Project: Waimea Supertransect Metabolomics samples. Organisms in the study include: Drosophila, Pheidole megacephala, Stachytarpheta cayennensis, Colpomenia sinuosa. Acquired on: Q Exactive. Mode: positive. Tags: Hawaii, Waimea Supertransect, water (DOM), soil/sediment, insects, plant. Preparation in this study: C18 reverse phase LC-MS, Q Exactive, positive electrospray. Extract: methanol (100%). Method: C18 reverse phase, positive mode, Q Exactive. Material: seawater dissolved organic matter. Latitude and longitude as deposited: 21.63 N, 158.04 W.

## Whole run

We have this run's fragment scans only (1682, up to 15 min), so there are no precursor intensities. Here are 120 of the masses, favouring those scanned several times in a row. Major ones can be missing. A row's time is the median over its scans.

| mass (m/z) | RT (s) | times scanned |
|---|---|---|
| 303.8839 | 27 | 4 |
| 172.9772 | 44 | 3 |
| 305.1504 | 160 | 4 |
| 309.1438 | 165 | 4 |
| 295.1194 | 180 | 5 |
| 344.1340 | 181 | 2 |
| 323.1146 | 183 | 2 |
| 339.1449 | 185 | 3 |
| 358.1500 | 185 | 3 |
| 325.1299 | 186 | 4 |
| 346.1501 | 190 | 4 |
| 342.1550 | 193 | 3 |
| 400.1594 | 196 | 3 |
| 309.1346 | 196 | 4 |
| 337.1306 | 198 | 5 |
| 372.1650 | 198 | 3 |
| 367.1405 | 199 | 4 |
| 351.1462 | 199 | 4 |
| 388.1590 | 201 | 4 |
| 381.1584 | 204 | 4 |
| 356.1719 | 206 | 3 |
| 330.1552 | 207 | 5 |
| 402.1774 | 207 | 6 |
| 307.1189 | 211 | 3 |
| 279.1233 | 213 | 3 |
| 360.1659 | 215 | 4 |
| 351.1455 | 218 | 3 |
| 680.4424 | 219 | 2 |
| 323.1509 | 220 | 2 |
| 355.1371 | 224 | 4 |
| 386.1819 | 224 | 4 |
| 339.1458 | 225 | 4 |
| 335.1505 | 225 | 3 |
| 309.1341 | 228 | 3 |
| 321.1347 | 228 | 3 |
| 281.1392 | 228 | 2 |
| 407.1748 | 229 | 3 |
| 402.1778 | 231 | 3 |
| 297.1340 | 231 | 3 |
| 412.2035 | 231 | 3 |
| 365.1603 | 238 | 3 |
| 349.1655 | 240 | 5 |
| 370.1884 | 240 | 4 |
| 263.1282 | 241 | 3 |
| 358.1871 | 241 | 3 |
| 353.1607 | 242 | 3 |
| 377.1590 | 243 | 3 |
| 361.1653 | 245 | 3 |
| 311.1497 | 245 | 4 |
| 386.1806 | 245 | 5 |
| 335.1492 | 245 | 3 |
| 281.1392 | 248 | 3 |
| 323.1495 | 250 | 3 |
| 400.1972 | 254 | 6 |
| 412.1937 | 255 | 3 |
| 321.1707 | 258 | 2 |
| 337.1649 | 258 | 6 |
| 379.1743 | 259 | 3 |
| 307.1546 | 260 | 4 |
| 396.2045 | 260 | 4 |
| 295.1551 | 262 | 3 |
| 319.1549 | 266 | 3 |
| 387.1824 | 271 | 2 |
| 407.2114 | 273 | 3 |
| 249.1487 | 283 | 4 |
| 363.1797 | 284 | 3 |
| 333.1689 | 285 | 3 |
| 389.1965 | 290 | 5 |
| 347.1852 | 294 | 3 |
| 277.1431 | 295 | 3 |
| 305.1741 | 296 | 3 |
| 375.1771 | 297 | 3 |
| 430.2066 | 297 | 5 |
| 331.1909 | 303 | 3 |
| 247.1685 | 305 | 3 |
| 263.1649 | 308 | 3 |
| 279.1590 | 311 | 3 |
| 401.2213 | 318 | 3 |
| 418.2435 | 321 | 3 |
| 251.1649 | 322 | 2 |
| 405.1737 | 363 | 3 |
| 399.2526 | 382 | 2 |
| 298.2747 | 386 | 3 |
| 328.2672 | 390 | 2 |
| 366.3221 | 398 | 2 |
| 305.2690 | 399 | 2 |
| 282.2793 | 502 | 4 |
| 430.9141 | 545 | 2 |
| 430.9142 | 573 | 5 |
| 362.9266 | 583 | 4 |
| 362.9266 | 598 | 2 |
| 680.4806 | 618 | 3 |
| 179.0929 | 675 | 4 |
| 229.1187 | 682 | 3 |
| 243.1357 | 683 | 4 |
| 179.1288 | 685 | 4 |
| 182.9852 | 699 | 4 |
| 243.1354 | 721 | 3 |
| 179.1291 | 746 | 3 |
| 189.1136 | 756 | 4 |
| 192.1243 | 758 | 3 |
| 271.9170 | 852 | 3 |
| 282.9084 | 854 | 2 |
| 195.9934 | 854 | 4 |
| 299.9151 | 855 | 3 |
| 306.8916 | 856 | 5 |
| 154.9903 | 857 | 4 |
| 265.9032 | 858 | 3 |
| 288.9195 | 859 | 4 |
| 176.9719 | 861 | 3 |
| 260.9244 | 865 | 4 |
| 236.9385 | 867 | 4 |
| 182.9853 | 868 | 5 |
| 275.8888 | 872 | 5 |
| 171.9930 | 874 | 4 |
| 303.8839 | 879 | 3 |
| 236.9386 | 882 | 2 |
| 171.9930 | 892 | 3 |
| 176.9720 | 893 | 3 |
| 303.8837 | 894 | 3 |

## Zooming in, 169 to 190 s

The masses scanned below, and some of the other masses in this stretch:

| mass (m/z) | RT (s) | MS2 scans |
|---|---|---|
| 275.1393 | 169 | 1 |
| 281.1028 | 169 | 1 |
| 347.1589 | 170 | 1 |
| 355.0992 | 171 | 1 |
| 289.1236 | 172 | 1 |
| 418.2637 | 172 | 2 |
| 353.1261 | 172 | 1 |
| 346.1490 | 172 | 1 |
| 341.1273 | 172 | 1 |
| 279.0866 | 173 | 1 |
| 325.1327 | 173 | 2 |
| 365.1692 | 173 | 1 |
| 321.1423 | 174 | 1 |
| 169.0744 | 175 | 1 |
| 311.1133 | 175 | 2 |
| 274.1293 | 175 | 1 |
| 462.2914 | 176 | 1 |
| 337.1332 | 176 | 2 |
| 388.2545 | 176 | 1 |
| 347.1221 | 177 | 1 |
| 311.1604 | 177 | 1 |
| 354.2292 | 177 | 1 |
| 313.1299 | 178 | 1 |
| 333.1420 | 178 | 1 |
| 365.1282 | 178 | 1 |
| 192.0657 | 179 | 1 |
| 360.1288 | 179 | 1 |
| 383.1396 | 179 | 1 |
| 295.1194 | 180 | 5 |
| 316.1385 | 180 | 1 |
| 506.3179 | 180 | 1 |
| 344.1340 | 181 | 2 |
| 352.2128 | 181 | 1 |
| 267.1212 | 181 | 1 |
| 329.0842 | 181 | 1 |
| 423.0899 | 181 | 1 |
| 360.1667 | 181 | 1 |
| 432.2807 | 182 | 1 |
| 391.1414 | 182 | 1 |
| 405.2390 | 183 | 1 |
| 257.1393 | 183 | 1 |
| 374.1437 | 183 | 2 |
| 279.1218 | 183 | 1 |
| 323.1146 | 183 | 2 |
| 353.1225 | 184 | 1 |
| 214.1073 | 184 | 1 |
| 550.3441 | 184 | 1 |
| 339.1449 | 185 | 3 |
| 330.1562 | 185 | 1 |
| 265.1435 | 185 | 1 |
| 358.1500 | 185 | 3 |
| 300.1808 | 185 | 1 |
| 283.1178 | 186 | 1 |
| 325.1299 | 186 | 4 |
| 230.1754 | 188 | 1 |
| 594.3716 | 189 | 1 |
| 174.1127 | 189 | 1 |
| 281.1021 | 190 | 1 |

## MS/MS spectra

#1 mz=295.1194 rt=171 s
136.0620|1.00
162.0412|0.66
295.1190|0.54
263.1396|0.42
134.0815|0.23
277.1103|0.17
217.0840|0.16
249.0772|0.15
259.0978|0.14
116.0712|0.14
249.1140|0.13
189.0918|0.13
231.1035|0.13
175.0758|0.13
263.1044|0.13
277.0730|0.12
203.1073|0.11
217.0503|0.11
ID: Tentative composition C15H19O6+. A better scan would help confirm this.

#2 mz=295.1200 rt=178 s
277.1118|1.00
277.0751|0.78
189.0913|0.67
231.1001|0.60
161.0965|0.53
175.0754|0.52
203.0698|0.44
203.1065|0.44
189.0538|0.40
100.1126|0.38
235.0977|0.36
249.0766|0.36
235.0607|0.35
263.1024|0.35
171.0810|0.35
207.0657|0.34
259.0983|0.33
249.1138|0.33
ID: Fragments with one fitting formula: 100.1126 C6H14N+.

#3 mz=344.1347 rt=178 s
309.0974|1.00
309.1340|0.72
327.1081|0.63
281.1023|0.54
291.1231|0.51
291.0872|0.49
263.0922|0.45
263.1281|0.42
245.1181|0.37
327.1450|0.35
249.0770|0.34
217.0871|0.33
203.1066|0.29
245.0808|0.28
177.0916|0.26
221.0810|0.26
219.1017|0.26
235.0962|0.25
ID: Ion C15H22NO8+, likely [M+NH4]+ of C15H18O8; structure open.
Peak formulas, by exact mass:
- 327.1081 C15H19O8+ (NH3 lost)
- 309.0974 C15H17O7+ (H2O + NH3 lost)
- 291.0872 C15H15O6+ (2 H2O + NH3 lost)
- 281.1023 C14H17O6+ (CH5NO2 lost)
- 263.0922 C14H15O5+
- 249.0770 C13H13O5+
- 245.0808 C14H13O4+
- 235.0962 C13H15O4+
- 221.0810 C12H13O4+
- 219.1017 C13H15O3+
- 217.0871 C13H13O3+
- 203.1066 C13H15O2+
- 177.0916 C11H13O2+

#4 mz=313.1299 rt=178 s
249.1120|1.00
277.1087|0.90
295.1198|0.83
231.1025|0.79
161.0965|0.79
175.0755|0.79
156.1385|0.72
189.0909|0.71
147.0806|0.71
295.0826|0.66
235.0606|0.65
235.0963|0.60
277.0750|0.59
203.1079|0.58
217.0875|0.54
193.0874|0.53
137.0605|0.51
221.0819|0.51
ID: Likely calcium adduct ion: CaC12H26O5Na+.

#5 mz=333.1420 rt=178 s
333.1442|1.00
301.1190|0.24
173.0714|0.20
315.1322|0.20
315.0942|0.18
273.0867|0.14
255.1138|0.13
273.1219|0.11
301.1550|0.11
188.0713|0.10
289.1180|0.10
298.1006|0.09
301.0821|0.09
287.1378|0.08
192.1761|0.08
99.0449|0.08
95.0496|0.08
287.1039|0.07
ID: Neutral losses: H2O to 315.1322, CH2O2 to 287.1378, C2H4O2 to 273.1219. Fragments with one fitting formula: 99.0449 C5H7O2+. Tentative formulas, best first: C15H22N2NaO5+, score 0.25.

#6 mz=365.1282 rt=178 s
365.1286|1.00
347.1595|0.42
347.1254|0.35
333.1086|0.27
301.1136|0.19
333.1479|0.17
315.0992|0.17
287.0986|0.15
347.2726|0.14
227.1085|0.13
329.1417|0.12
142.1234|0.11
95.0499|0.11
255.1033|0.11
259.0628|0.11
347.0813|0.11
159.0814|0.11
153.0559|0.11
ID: Tentative composition C18H22ClN2O4+. A better scan would help confirm this.
Possible structures for C18H21ClN2O4 [M+H]+ (probability):
- COCC1CCCN1C(=O)c1onc(-c2ccc(Cl)cc2)c1C(C)O: 0.24
- COCC1CCCN1C(=O)c1c(-c2ccc(Cl)cc2)noc1C(C)O: 0.18
- something else: 0.58
Peak formulas, by exact mass:
- 365.1286 C18H22ClN2O4+ (precursor)
- 259.0628 C11H14ClNO4+•
- 255.1033 C16H15O3+
- 227.1085 C15H15O2+
- 159.0814 C11H11O+
- 153.0559 C8H9O3+
- 142.1234 C8H16NO+
- 95.0499 C6H7O+

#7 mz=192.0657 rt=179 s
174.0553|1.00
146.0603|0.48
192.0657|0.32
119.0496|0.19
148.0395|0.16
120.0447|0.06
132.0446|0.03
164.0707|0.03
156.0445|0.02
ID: Ion C10H10NO3+, likely [M+H]+ of C10H9NO3; structure open.
Peak formulas, by exact mass:
- 192.0657 C10H10NO3+ (precursor)
- 174.0553 C10H8NO2+ (H2O lost)
- 148.0395 C8H6NO2+ (C2H4O lost)
- 146.0603 C9H8NO+ (CH2O2 lost)
- 120.0447 C7H6NO+ (C3H4O2 lost)
- 119.0496 C8H7O+ (C2H3NO2 lost)

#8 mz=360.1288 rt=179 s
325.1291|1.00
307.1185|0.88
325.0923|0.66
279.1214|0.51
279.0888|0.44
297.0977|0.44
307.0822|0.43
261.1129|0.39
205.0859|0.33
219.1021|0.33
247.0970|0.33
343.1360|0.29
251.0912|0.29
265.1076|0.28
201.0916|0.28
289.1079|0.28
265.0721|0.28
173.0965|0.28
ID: Ion C15H22NO9+, likely [M+NH4]+ of C15H18O9; structure open.
Peak formulas, by exact mass:
- 325.0923 C15H17O8+ (H2O + NH3 lost)
- 307.0822 C15H15O7+ (2 H2O + NH3 lost)
- 297.0977 C14H17O7+ (CH5NO2 lost)
- 279.0888 C14H15O6+
- 265.1076 C14H17O5+ (CH5NO4 lost)
- 265.0721 C13H13O6+
- 251.0912 C13H15O5+
- 247.0970 C14H15O4+
- 219.1021 C13H15O3+
- 205.0859 C12H13O3+
- 201.0916 C13H13O2+
- 173.0965 C12H13O+

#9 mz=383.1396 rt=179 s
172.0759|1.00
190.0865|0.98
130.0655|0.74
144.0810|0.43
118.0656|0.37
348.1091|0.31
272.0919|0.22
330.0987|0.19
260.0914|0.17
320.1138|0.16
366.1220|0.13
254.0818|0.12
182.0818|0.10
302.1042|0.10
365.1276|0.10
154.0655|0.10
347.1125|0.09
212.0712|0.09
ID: Fragments with one fitting formula: 144.0810 C10H10N+, 130.0655 C9H8N+, 118.0656 C8H8N+. Often a marker: 130.0655 (indole methylene); isomers are possible.

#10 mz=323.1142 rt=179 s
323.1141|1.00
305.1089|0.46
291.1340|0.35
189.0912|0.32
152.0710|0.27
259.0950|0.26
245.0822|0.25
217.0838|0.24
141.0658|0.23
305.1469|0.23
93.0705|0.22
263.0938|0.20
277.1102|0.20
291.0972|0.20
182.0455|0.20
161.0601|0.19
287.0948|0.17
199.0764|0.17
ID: Tentative composition C16H19O7+. A better scan would help confirm this.
Peak formulas, by exact mass:
- 323.1141 C16H19O7+ (precursor)
- 263.0938 C14H15O5+ (C2H4O2 lost)
- 245.0822 C14H13O4+ (C2H6O3 lost)
- 199.0764 C13H11O2+
- 189.0912 C12H13O2+
- 161.0601 C10H9O2+
- 93.0705 C7H9+

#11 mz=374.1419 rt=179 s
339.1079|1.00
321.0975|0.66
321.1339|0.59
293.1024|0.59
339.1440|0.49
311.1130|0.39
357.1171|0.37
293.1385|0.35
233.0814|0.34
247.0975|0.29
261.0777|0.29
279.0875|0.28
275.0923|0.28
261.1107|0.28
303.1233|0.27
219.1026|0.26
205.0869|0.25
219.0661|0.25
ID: Likely calcium adduct ion: CaC16H29NO4Cl+.

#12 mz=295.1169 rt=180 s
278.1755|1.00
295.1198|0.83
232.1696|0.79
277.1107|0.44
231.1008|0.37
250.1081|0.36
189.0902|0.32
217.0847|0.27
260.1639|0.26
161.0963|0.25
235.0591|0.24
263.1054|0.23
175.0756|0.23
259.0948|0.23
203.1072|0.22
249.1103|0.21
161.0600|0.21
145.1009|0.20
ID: Tentative composition C15H19O6+.

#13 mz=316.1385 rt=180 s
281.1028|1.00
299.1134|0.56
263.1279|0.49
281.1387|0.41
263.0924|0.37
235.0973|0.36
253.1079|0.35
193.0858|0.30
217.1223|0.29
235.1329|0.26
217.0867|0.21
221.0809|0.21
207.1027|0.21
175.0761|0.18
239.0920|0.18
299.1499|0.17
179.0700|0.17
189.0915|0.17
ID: Ion C14H22NO7+, likely [M+NH4]+ of C14H18O7; structure open.
Peak formulas, by exact mass:
- 299.1134 C14H19O7+ (NH3 lost)
- 281.1028 C14H17O6+ (H2O + NH3 lost)
- 263.0924 C14H15O5+ (2 H2O + NH3 lost)
- 253.1079 C13H17O5+ (CH5NO2 lost)
- 239.0920 C12H15O5+ (C2H7NO2 lost)
- 235.0973 C13H15O4+
- 221.0809 C12H13O4+
- 217.0867 C13H13O3+
- 207.1027 C12H15O3+
- 193.0858 C11H13O3+
- 189.0915 C12H13O2+
- 179.0700 C10H11O3+
- 175.0761 C11H11O2+

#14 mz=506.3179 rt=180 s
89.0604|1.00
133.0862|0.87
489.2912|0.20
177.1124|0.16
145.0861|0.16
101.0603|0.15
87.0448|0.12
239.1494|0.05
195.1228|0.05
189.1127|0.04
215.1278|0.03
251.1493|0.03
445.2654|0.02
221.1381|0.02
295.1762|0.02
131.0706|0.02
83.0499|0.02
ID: Ion C21H48NO12+, likely [M+NH4]+ of C21H44O12; structure open.
Possible structures for C21H44O12 [M+NH4]+ (probability):
- OCCOCCOCCOCCOCCOCC(O)COCCOCCOCCOCCO (in silico): 0.06
- OCCOCCOCCOCCOCCOCCOCC(O)COCCOCCOCCO (in silico): 0.06
- something else: 0.88
Peak formulas, by exact mass:
- 489.2912 C21H45O12+ (NH3 lost)
- 239.1494 C10H23O6+
- 195.1228 C8H19O5+
- 189.1127 C9H17O4+
- 177.1124 C8H17O4+
- 145.0861 C7H13O3+
- 133.0862 C6H13O3+
- 101.0603 C5H9O2+
- 89.0604 C4H9O2+
- 87.0448 C4H7O2+

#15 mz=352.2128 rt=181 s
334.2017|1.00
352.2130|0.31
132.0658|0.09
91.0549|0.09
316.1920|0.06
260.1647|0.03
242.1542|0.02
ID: Ion C19H30NO5+, likely [M+H]+ of C19H29NO5; structure open.
Peak formulas, by exact mass:
- 352.2130 C19H30NO5+ (precursor)
- 334.2017 C19H28NO4+ (H2O lost)
- 316.1920 C19H26NO3+ (2 H2O lost)
- 132.0658 C5H10NO3+
- 91.0549 C7H7+

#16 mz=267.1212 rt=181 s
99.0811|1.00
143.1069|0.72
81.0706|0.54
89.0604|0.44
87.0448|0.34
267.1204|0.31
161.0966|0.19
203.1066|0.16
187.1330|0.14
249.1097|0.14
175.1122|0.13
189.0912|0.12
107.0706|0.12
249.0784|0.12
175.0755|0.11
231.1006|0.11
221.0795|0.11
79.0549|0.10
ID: Tentative composition C14H19O5+. A better scan would help confirm this.
Peak formulas, by exact mass:
- 203.1066 C13H15O2+ (CH2O2 + H2O lost)
- 189.0912 C12H13O2+ (C2H6O3 lost)
- 175.1122 C12H15O+ (C2H4O4 lost)
- 175.0755 C11H11O2+ (C3H8O3 lost)
- 161.0966 C11H13O+
- 143.1069 C8H15O2+
- 107.0706 C4H11O3+
- 99.0811 C6H11O+
- 89.0604 C4H9O2+
- 87.0448 C4H7O2+
- 81.0706 C6H9+
- 79.0549 C6H7+

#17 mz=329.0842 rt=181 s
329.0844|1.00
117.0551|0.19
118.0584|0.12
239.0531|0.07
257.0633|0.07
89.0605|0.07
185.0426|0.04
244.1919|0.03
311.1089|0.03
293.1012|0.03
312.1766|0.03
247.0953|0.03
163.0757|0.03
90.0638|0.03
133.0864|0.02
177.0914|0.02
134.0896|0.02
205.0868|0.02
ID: Ion C12H18NaO9+, likely [M+Na]+ of C12H18O9; structure open.
Possible structures for C12H18O9 [M+Na]+ (probability):
- CC(O)C(=O)OC(C)C(=O)OC(C)C(=O)OC(C)C(=O)O: 0.26
- CC(OC(=O)C(C)OC(C)C(=O)OC(C)C(=O)O)C(=O)O: 0.04
- C=CC(=O)OOCC(O)COCC(O)COOC(=O)C=C: 0.04
- something else: 0.66
Peak formulas, by exact mass:
- 329.0844 C12H18NaO9+ (precursor)
- 257.0633 C9H14NaO7+ (C3H4O2 lost)
- 239.0531 C9H12NaO6+ (C3H6O3 lost)
- 185.0426 C6H10NaO5+
- 177.0914 C11H13O2+
- 163.0757 C10H11O2+
- 133.0864 C6H13O3+
- 117.0551 C5H9O3+
- 89.0605 C4H9O2+

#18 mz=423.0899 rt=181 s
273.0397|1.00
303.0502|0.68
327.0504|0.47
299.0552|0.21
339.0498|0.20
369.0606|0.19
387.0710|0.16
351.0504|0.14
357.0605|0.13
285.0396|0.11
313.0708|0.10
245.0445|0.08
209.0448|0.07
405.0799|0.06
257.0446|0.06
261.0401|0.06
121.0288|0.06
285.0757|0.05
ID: Putatively Mangiferin (C19H18O11, [M+H]+): O=c1c2cc(O)c(O)cc2oc2cc(O)c(C3OC(CO)C(O)C(O)C3O)c(O)c12 Ambiguous: 2-C-beta-Glucofuranosylmangiferin (O=c1c2cc(O)c(O)cc2oc2cc(O)c(C3OC(C(O)CO)C(O)C3O)c(O)c12) fits too. Belongs to Benzopyrans.
Peak formulas, by exact mass:
- 387.0710 C19H15O9+ (2 H2O lost)
- 369.0606 C19H13O8+ (3 H2O lost)
- 357.0605 C18H13O8+
- 351.0504 C19H11O7+
- 339.0498 C18H11O7+
- 327.0504 C17H11O7+
- 313.0708 C17H13O6+
- 303.0502 C15H11O7+
- 299.0552 C16H11O6+
- 285.0396 C15H9O6+
- 273.0397 C14H9O6+
- 261.0401 C13H9O6+
- 257.0446 C14H9O5+

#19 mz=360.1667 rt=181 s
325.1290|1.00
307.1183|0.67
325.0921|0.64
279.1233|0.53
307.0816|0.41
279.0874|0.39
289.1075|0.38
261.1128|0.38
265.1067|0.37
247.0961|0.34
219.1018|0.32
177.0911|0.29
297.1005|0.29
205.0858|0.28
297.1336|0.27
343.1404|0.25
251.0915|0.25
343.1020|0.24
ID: Ion C16H26NO8+, likely [M+NH4]+ of C16H22O8; structure open.
Peak formulas, by exact mass:
- 343.1404 C16H23O8+ (NH3 lost)
- 325.1290 C16H21O7+ (H2O + NH3 lost)
- 307.1183 C16H19O6+ (2 H2O + NH3 lost)
- 297.1336 C15H21O6+ (CH5NO2 lost)
- 289.1075 C16H17O5+
- 279.1233 C15H19O5+
- 279.0874 C14H15O6+
- 265.1067 C14H17O5+
- 261.1128 C15H17O4+
- 251.0915 C13H15O5+
- 219.1018 C13H15O3+
- 177.0911 C11H13O2+

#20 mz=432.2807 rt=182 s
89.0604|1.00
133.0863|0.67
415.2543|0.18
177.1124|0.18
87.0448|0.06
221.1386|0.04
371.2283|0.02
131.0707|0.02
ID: [M+NH4]+ of C18H38O10, probably Nonaethylene glycol, OCCOCCOCCOCCOCCOCCOCCOCCOCCO. Likely class: Organooxygen compounds.
Possible structures for C18H38O10 [M+NH4]+ (probability):
- Nonaethylene glycol, OCCOCCOCCOCCOCCOCCOCCOCCOCCO: 0.88
- something else: 0.12
Peak formulas, by exact mass:
- 415.2543 C18H39O10+ (NH3 lost)
- 177.1124 C8H17O4+ from *CCOCCOCCOCCO
- 133.0863 C6H13O3+ from *CCOCCOCCO
- 89.0604 C4H9O2+ from *CCOCCO
- 87.0448 C4H7O2+

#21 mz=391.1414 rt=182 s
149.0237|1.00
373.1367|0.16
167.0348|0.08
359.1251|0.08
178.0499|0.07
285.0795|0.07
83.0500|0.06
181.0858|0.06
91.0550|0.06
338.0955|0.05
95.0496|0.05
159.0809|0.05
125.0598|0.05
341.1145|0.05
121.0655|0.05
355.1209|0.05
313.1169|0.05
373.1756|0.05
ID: Fragments with one fitting formula: 121.0655 C8H9O+, 91.0550 C7H7+, 83.0500 C5H7O+. Tentative formulas, best first: C19H24N2O5P+, score 0.10.

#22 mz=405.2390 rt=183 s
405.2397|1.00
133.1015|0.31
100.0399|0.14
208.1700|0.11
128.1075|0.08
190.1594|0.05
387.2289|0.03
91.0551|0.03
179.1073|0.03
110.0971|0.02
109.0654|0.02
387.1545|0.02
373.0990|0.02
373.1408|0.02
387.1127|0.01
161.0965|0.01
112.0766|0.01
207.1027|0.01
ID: Tentative composition C22H33N2O5+.
Peak formulas, by exact mass:
- 405.2397 C22H33N2O5+ (precursor)
- 387.2289 C22H31N2O4+ (H2O lost)
- 208.1700 C13H22NO+
- 207.1027 C12H15O3+
- 190.1594 C13H20N+
- 179.1073 C11H15O2+
- 161.0965 C11H13O+
- 133.1015 C10H13+
- 128.1075 C7H14NO+
- 112.0766 C6H10NO+
- 110.0971 C7H12N+
- 109.0654 C7H9O+
- 100.0399 C4H6NO2+
- 91.0551 C7H7+

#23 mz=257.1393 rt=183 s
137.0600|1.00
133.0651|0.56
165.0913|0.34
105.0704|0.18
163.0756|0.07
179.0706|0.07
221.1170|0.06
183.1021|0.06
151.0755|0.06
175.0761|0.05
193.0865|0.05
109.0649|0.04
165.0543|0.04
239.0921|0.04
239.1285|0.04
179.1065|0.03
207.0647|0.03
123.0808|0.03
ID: Tentatively 2-[4-(3-Hydroxypropyl)-2-methoxyphenoxy]-1,3-propanediol, COc1cc(CCCO)ccc1OC(CO)CO (C13H20O5, [M+H]+).
Possible structures for C13H20O5 [M+H]+ (probability):
- 2-[4-(3-Hydroxypropyl)-2-methoxyphenoxy]-1,3-propanediol, COc1cc(CCCO)ccc1OC(CO)CO: 0.63
- something else: 0.37
Peak formulas, by exact mass:
- 221.1170 C13H17O3+ (2 H2O lost)
- 193.0865 C11H13O3+
- 183.1021 C10H15O3+ (C3H6O2 lost)
- 179.0706 C10H11O3+
- 175.0761 C11H11O2+
- 165.0913 C10H13O2+ (C3H8O3 lost)
- 163.0756 C10H11O2+
- 151.0755 C9H11O2+
- 137.0600 C8H9O2+
- 133.0651 C9H9O+
- 109.0649 C7H9O+
- 105.0704 C8H9+

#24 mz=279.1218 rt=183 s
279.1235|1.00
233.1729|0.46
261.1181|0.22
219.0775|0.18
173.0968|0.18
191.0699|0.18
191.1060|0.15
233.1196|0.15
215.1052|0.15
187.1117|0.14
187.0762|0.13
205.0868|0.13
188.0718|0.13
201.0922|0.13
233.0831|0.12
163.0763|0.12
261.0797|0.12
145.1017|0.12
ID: Elutes with scan 23, and the two masses fit one molecule, C13H20O5, as [M+H]+ there and [M+Na]+ here. Going by this scan only: Ion C15H19O5+, likely [M+H]+ of C15H18O5; structure open.
Peak formulas, by exact mass:
- 279.1235 C15H19O5+ (precursor)
- 233.1196 C14H17O3+ (CH2O2 lost)
- 233.0831 C13H13O4+ (C2H6O lost)
- 205.0868 C12H13O3+ (C3H6O2 lost)
- 201.0922 C13H13O2+ (C2H6O3 lost)
- 187.1117 C13H15O+ (C2H4O4 lost)
- 187.0762 C12H11O2+ (C3H8O3 lost)
- 173.0968 C12H13O+
- 163.0763 C10H11O2+
- 145.1017 C11H13+

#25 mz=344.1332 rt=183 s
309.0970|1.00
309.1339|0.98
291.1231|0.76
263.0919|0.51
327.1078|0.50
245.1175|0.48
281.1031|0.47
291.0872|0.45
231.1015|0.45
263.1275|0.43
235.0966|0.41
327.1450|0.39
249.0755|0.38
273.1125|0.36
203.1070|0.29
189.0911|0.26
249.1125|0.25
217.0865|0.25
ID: Ion C15H22NO8+, likely [M+NH4]+ of C15H18O8; structure open.
Peak formulas, by exact mass:
- 327.1078 C15H19O8+ (NH3 lost)
- 309.0970 C15H17O7+ (H2O + NH3 lost)
- 291.0872 C15H15O6+ (2 H2O + NH3 lost)
- 281.1031 C14H17O6+ (CH5NO2 lost)
- 263.0919 C14H15O5+
- 249.1125 C14H17O4+ (CH5NO4 lost)
- 249.0755 C13H13O5+
- 235.0966 C13H15O4+
- 231.1015 C14H15O3+
- 217.0865 C13H13O3+
- 203.1070 C13H15O2+
- 189.0911 C12H13O2+

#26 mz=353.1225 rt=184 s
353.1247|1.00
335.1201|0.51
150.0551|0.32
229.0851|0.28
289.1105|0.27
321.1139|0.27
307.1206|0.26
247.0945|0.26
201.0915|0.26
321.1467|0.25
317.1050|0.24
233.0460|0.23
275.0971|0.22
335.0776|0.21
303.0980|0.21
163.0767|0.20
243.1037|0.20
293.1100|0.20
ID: Tentative composition C17H21O8+.
Peak formulas, by exact mass:
- 353.1247 C17H21O8+ (precursor)
- 317.1050 C17H17O6+ (2 H2O lost)
- 307.1206 C16H19O6+ (CH2O2 lost)
- 243.1037 C15H15O3+
- 233.0460 C12H9O5+
- 201.0915 C13H13O2+
- 163.0767 C10H11O2+

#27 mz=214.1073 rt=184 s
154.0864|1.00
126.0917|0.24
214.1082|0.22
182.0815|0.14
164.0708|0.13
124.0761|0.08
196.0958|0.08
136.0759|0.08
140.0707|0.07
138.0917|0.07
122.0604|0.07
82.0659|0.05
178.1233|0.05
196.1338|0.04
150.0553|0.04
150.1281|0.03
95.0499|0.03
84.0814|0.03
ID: Ion formula C10H16NO4+; adduct and structure open.
Peak formulas, by exact mass:
- 214.1082 C10H16NO4+ (precursor)
- 182.0815 C9H12NO3+ (CH4O lost)
- 164.0708 C9H10NO2+
- 154.0864 C8H12NO2+ (C2H4O2 lost)
- 140.0707 C7H10NO2+ (C3H6O2 lost)
- 138.0917 C8H12NO+ (C2H4O3 lost)
- 136.0759 C8H10NO+ (C2H6O3 lost)
- 126.0917 C7H12NO+ (C3H4O3 lost)
- 124.0761 C7H10NO+ (C3H6O3 lost)
- 122.0604 C7H8NO+ (C3H8O3 lost)
- 82.0659 C5H8N+

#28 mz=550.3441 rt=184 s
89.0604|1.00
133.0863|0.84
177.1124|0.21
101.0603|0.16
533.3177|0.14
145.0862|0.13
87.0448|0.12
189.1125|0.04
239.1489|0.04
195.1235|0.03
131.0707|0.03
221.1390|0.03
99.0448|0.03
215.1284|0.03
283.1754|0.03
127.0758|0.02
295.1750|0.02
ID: Tentatively OCCOCCOCCOCC(COCCOCCO)(COCCOCCO)COCCOCCO or a related isomer (C23H48O13, [M+NH4]+).
Peak formulas, by exact mass:
- 533.3177 C23H49O13+ (NH3 lost)
- 239.1489 C10H23O6+
- 189.1125 C9H17O4+
- 177.1124 C8H17O4+
- 145.0862 C7H13O3+
- 133.0863 C6H13O3+
- 101.0603 C5H9O2+
- 89.0604 C4H9O2+
- 87.0448 C4H7O2+

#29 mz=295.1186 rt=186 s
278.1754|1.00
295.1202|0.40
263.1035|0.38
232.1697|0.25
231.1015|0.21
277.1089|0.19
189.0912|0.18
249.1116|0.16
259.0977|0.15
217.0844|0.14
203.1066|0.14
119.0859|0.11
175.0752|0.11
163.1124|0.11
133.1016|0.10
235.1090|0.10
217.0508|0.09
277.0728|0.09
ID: Tentative composition C15H19O6+.

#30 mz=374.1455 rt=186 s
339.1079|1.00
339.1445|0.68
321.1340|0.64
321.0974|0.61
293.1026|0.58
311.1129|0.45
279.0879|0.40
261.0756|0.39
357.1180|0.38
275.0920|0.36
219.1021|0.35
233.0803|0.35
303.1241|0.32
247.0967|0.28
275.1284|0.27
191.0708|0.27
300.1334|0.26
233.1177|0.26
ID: Ion C16H24NO9+, likely [M+NH4]+ of C16H20O9; structure open.
Peak formulas, by exact mass:
- 357.1180 C16H21O9+ (NH3 lost)
- 339.1079 C16H19O8+ (H2O + NH3 lost)
- 321.0974 C16H17O7+ (2 H2O + NH3 lost)
- 311.1129 C15H19O7+ (CH5NO2 lost)
- 293.1026 C15H17O6+
- 279.0879 C14H15O6+
- 275.0920 C15H15O5+
- 261.0756 C14H13O5+
- 247.0967 C14H15O4+
- 233.1177 C14H17O3+
- 219.1021 C13H15O3+
- 191.0708 C11H11O3+

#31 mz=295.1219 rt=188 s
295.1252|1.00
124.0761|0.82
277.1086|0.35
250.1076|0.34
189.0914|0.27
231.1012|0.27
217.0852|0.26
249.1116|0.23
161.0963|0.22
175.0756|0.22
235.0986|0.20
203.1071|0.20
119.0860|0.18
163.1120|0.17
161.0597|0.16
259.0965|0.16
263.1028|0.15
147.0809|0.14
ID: Fragments with one fitting formula: 119.0860 C9H11+.

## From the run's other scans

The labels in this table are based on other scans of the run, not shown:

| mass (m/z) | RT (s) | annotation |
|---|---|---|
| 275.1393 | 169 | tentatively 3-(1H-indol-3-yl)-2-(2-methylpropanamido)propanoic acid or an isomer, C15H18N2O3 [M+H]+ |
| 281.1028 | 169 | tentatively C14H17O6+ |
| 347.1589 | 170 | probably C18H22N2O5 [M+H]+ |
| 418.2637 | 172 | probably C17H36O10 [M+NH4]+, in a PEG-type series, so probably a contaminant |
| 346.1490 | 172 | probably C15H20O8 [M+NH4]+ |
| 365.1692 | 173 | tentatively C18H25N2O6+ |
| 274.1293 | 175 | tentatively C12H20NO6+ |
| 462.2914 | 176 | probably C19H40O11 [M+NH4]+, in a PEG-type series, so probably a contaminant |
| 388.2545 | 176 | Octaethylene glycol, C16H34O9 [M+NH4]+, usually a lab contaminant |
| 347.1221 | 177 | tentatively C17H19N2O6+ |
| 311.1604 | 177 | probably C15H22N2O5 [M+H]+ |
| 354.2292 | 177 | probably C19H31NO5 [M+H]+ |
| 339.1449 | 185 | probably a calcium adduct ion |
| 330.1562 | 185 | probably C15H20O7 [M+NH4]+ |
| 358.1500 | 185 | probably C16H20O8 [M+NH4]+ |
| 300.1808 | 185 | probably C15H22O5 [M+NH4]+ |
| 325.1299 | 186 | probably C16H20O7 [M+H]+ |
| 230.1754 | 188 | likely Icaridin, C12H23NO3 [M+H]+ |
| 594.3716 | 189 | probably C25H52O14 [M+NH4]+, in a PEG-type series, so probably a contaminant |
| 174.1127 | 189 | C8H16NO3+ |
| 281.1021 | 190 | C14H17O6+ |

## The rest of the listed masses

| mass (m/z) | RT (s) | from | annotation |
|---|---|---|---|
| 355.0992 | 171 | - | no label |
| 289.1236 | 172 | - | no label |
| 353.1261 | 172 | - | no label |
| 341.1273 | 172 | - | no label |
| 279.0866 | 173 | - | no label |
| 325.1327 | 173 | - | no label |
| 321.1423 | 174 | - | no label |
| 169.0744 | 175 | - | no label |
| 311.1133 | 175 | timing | probably [M+H-H2O]+ of the molecule that gives 346.1490 (C15H20O8) |
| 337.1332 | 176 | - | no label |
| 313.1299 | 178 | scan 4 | probably a calcium adduct ion |
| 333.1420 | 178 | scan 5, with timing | probably [M+Na]+ of the molecule that gives 311.1604 (C15H22N2O5) |
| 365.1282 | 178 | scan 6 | tentatively C18H22ClN2O4+ |
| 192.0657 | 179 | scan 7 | probably C10H9NO3 [M+H]+ |
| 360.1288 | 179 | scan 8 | probably C15H18O9 [M+NH4]+ |
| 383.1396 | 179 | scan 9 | no label |
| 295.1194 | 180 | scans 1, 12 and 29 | tentatively C15H19O6+ |
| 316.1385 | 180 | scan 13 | probably C14H18O7 [M+NH4]+ |
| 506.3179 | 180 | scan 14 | probably C21H44O12 [M+NH4]+, in a PEG-type series, so probably a contaminant |
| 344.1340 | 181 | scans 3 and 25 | probably C15H18O8 [M+NH4]+ |
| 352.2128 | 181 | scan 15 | probably C19H29NO5 [M+H]+ |
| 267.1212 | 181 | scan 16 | tentatively C14H19O5+ |
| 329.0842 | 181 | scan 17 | probably C12H18O9 [M+Na]+ |
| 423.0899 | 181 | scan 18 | putatively Mangiferin or an isomer, C19H18O11 [M+H]+ |
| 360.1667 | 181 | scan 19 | probably C16H22O8 [M+NH4]+ |
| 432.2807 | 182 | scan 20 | likely Nonaethylene glycol, C18H38O10 [M+NH4]+, usually a lab contaminant |
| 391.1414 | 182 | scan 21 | no label |
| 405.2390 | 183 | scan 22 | tentatively C22H33N2O5+ |
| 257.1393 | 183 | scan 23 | tentatively 2-[4-(3-Hydroxypropyl)-2-methoxyphenoxy]-1,3-propanediol, C13H20O5 [M+H]+ |
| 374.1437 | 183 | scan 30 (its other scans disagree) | probably C16H20O9 [M+NH4]+ |
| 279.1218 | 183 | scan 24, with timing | probably C15H18O5 [M+H]+, though it may just be [M+Na]+ of the molecule that gives 257.1393 (C13H20O5) |
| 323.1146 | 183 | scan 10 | tentatively C16H19O7+ |
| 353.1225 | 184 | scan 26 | tentatively C17H21O8+ |
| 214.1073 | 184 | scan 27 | C10H16NO4+ |
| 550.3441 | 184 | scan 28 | tentatively OCCOCCOCCOCC(COCCOCCO)(COCCOCCO)COCCOCCO or an isomer, C23H48O13 [M+NH4]+, usually a lab contaminant |
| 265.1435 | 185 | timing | probably [M+H-H2O]+ of the molecule that gives 300.1808 (C15H22O5) |
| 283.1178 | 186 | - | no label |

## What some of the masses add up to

- At 172 s, 2 masses probably come from one molecule, C15H20O8: 346.1490 [M+NH4]+ and 311.1133 [M+H-H2O]+.
- At 177 s, 2 masses probably come from one molecule, C15H22N2O5: 311.1604 [M+H]+ and 333.1420 [M+Na]+.
- At 185 s, 2 masses probably come from one molecule, C15H22O5: 300.1808 [M+NH4]+ and 265.1435 [M+H-H2O]+.